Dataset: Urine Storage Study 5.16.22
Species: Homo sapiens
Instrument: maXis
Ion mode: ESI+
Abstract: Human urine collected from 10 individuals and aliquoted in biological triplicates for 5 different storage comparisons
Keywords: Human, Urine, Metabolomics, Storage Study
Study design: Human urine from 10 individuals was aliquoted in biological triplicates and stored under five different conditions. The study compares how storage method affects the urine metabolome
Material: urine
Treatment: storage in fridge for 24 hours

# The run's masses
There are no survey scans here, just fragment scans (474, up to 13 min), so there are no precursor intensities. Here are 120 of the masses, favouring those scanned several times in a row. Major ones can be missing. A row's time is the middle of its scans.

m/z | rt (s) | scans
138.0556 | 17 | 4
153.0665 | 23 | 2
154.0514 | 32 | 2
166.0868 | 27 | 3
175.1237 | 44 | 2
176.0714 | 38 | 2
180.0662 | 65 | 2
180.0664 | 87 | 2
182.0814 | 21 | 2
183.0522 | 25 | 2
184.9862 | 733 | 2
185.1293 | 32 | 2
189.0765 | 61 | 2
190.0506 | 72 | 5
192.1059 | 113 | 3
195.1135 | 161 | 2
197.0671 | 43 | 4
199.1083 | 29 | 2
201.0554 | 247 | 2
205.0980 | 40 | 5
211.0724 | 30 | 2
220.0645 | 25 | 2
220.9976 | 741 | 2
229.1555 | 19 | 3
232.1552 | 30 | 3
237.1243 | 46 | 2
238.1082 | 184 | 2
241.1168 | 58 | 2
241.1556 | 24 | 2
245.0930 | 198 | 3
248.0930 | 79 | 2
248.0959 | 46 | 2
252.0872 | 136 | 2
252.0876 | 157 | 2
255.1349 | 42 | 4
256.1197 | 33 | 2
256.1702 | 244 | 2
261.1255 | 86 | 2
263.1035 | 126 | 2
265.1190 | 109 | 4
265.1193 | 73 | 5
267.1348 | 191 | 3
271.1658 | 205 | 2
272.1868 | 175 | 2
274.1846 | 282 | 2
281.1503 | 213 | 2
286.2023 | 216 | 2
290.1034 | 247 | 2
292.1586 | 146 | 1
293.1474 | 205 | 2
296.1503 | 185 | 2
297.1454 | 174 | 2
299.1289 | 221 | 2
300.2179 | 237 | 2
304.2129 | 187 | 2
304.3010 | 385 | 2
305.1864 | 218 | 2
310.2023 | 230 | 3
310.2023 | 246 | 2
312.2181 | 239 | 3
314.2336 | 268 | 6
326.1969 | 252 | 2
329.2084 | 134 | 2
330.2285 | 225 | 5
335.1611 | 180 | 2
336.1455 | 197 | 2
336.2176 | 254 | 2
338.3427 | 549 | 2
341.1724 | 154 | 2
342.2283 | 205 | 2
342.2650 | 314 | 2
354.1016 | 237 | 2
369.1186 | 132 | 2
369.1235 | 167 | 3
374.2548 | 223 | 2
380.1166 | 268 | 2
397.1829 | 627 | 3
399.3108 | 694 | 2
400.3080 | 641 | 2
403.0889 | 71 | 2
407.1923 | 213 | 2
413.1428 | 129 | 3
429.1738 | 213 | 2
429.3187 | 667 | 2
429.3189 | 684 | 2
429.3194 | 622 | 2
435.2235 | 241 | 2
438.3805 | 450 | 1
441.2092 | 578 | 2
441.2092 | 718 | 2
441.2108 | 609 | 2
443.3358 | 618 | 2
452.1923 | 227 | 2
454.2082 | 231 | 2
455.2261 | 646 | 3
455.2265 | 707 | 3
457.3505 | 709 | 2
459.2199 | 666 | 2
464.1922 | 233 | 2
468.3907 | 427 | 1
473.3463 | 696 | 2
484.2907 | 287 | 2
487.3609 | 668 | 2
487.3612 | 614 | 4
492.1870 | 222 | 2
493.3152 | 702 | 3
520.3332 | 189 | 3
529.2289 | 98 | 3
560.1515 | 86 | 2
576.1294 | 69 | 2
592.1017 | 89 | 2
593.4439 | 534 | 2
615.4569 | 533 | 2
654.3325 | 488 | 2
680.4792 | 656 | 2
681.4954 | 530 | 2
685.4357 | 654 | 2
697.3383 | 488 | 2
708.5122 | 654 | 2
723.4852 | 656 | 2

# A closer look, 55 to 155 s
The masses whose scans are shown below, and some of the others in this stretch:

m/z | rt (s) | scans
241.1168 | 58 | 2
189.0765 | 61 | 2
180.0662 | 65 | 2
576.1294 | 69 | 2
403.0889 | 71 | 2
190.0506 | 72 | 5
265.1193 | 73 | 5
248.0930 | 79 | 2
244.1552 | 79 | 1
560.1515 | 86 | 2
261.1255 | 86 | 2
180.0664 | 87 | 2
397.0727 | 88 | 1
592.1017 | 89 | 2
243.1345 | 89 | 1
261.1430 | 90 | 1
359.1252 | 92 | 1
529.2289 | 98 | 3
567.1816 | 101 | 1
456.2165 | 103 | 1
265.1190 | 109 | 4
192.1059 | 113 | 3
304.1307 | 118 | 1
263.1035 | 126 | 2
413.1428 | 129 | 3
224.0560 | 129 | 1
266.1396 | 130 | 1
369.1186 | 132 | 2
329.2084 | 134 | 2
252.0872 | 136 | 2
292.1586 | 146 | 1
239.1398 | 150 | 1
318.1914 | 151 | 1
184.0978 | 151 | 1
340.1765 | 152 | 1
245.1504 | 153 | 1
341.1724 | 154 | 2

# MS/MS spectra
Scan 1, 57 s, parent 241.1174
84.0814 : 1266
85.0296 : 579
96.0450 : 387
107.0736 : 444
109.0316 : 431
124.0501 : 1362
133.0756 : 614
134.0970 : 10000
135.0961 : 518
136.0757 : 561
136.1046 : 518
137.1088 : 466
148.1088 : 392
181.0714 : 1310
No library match. No formula scored well. Small ions: 134.0970 C9H12N+, 85.0296 C4H5O2+, 84.0814 C5H10N+.

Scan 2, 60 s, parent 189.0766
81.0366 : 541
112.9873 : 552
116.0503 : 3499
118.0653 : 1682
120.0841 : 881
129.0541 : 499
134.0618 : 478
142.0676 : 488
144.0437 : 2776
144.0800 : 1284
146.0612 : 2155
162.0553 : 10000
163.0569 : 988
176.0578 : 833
Ion formula probably C8H13O5+. This ion alone may not settle the call. Some main peaks are unassigned, so the spectrum may be mixed.

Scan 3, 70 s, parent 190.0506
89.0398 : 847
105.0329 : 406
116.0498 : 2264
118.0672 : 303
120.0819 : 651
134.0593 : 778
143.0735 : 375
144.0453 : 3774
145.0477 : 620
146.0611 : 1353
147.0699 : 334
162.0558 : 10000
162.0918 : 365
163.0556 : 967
[M+H]+ of C10H7NO3, probably Kynurenic acid, O=C(O)c1cc(=O)c2ccccc2[nH]1. Confidence 0.78. Likely class: Quinolines and derivatives.
Candidates for C10H7NO3 [M+H]+, with the chance of each:
Kynurenic acid, O=C(O)c1cc(=O)c2ccccc2[nH]1, p=78%
8-hydroxy-2-quinolinecarboxylic acid, O=C(O)c1ccc2cccc(O)c2n1, p=5%
none of these, p=17%

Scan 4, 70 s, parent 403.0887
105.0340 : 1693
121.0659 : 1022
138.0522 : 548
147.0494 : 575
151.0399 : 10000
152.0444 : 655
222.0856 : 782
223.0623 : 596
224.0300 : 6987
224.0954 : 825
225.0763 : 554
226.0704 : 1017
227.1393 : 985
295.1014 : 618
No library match. No formula scored well. Small ions: 121.0659 C8H9O+.

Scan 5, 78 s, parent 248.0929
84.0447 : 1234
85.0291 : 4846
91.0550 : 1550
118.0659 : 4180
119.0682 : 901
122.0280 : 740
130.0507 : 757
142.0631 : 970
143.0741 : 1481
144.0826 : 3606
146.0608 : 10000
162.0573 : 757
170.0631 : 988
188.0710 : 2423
Likely formula C13H13NO4 ([M+H]+, ion C13H14NO4+). Confidence 0.80.

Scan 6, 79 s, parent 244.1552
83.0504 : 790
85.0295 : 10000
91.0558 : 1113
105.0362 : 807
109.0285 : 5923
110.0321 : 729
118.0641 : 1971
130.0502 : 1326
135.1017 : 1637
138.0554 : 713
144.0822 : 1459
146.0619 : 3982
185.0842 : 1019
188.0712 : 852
Ion formula C12H22NO4+; adduct and structure open. Confidence 0.92. Likely class: Fatty Acyls. A better scan would help confirm this.

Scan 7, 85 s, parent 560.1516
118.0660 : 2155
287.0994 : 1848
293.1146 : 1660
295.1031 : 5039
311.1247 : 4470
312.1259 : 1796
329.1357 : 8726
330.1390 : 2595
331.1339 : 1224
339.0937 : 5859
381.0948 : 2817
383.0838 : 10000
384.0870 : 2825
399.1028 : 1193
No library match. No formula scored well. Small ions: 118.0660 C8H8N+.

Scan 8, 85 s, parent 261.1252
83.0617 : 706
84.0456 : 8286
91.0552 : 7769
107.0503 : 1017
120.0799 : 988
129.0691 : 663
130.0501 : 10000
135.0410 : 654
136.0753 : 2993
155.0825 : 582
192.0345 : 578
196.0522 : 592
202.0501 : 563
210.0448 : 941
Ion formula probably C14H17N2O3+. This spectrum alone may not be enough to confirm it. Confidence 0.61.
Candidates for C14H16N2O3 [M+H]+, with the chance of each:
cyclo(tyrosyl-prolyl), O=C1NC(Cc2ccc(O)cc2)C(=O)N2CCCC12, p=41%
O=C1NC2CCCN(C2=O)C1Cc1ccc(O)cc1, p=3%
none of these, p=56%

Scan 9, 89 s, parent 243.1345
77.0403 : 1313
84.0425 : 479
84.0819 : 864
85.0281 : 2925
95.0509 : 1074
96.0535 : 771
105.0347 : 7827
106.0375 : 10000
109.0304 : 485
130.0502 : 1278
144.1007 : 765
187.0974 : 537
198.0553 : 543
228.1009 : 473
Ion formula probably C11H19N2O4+. Confidence 0.66.

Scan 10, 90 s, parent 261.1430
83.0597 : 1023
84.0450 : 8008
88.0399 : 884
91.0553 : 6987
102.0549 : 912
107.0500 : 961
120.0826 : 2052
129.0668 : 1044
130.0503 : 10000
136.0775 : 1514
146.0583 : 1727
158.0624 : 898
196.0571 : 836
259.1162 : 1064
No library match. No formula scored well. Small ions: 130.0503 C5H8NO3+, 102.0549 C4H8NO2+, 91.0553 C7H7+. Possible markers: 91.0553 (benzyl or tropylium).

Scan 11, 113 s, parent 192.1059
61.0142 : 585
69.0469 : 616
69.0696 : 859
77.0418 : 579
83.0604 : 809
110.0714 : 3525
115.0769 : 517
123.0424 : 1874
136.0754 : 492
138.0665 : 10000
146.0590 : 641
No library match. No formula scored well. Small ions: 69.0696 C5H9+.

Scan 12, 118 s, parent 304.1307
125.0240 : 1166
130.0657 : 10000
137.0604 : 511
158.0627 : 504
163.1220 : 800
Likely formula C15H17N3O4 ([M+H]+, ion C15H18N3O4+). Confidence 0.89. Likely class: Carboxylic acids and derivatives. A better scan would help confirm this.
Candidates for C15H17N3O4 [M+H]+, with the chance of each:
indol-3-ylacetylglutamine, NC(=O)CCC(NC(=O)Cc1c[nH]c2ccccc12)C(=O)O, p=17%
none of these, p=83%

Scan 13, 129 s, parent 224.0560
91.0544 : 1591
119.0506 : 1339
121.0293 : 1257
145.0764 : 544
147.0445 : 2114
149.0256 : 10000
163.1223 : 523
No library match. No formula scored well. Small ions: 145.0764 C9H9N2+, 91.0544 C7H7+. Possible markers: 91.0544 (benzyl or tropylium).

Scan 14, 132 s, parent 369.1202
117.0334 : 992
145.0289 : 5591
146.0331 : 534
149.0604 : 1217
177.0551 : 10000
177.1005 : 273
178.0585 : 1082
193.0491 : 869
[M+H]+ of C17H20O9; best candidate, uncertain: 3-O-Feruloylquinic acid, COc1cc(C=CC(=O)OC2CC(O)(C(=O)O)CC(O)C2O)ccc1O. Confidence 0.68. Likely class: Organooxygen compounds.
Candidates for C17H20O9 [M+H]+, with the chance of each:
3-O-Feruloylquinic acid, COc1cc(C=CC(=O)OC2CC(O)(C(=O)O)CC(O)C2O)ccc1O, p=68%
COc1ccc(C=CC(=O)OC2CC(O)(C(=O)O)CC(O)C2O)cc1O, p=8%
4-Feruloylquinic acid, COc1cc(C=CC(=O)OC2C(O)CC(O)(C(=O)O)CC2O)ccc1O, p=4%
none of these, p=20%

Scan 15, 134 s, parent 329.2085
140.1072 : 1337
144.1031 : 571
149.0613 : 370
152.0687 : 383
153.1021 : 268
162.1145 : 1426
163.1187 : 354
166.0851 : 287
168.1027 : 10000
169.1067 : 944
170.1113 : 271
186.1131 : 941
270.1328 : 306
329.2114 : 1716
Likely formula C16H28N2O5 ([M+H]+, ion C16H29N2O5+). Confidence 0.79.
Candidates for C16H28N2O5 [M+H]+, with the chance of each:
C[N+](C)(C)CC(CC(=O)[O-])OC(=O)CCC(=O)N1CCCCC1 (in silico), p=18%
none of these, p=82%

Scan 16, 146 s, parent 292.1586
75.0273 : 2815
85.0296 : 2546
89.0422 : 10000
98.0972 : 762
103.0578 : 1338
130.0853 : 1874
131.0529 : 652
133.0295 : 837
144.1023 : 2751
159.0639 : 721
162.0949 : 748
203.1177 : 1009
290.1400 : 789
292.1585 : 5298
Ion formula probably C13H26NO4S+. A better scan would help confirm this. Confidence 0.77.

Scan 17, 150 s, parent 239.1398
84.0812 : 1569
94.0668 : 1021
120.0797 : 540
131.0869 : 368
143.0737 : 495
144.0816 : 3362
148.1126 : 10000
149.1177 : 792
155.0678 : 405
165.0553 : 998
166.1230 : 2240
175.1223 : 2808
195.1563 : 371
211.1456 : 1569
Likely formula C12H18N2O3 ([M+H]+, ion C12H19N2O3+). Confidence 0.82.

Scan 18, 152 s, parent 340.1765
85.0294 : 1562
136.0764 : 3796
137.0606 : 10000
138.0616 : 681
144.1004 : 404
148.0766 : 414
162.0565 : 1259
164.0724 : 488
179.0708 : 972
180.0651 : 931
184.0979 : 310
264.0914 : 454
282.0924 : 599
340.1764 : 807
Likely formula C17H25NO6 ([M+H]+, ion C17H26NO6+). Confidence 0.90.
Candidates for C17H25NO6 [M+H]+, with the chance of each:
COc1cc(CCC(=O)OC(CC(=O)[O-])C[N+](C)(C)C)ccc1O (in silico), p=13%
none of these, p=87%

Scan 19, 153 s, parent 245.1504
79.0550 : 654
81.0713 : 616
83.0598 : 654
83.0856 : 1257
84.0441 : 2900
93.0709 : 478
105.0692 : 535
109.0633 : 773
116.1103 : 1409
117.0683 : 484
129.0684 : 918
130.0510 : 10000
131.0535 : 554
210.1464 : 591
[M+H]+ of C11H20N2O4; probably hexanoylglutamine, CCCCCC(=O)NC(CCC(N)=O)C(=O)O or a near isomer. Confidence 0.77. Likely class: Carboxylic acids and derivatives. A better scan would help confirm this.
Candidates for C11H20N2O4 [M+H]+, with the chance of each:
hexanoylglutamine, CCCCCC(=O)NC(CCC(N)=O)C(=O)O, p=38%
isocaproylglutamine, CC(C)CCC(=O)NC(CCC(N)=O)C(=O)O, p=8%
none of these, p=54%

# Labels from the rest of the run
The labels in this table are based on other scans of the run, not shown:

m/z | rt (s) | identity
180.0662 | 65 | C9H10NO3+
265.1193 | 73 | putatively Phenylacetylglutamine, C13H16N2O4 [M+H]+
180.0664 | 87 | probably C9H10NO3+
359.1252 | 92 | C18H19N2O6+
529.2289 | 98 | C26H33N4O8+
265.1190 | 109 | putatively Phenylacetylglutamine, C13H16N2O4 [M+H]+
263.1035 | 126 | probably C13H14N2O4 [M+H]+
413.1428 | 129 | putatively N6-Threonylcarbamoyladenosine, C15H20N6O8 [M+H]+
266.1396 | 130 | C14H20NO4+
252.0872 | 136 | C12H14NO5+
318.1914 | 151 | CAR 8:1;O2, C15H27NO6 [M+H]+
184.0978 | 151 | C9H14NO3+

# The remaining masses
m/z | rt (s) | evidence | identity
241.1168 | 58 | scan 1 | unknown
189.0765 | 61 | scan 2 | tentatively C8H13O5+ (the spectrum may be mixed)
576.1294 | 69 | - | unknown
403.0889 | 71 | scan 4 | unknown
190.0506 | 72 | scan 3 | likely Kynurenic acid, C10H7NO3 [M+H]+
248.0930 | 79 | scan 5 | probably C13H13NO4 [M+H]+
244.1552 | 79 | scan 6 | probably C12H22NO4+
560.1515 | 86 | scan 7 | unknown
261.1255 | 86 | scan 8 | tentatively C14H17N2O3+
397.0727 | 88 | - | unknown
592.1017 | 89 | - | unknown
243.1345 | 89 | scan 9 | tentatively C11H19N2O4+
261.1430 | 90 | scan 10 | unknown
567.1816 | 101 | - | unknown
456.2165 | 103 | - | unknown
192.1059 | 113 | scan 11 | unknown
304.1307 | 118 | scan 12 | probably C15H17N3O4 [M+H]+
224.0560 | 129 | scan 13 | unknown
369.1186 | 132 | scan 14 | tentatively 3-O-Feruloylquinic acid, C17H20O9 [M+H]+
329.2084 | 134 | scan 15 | probably C16H28N2O5 [M+H]+
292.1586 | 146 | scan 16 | tentatively C13H26NO4S+
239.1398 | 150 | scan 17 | probably C12H18N2O3 [M+H]+
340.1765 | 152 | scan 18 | probably C17H25NO6 [M+H]+
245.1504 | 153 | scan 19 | likely hexanoylglutamine or an isomer, C11H20N2O4 [M+H]+
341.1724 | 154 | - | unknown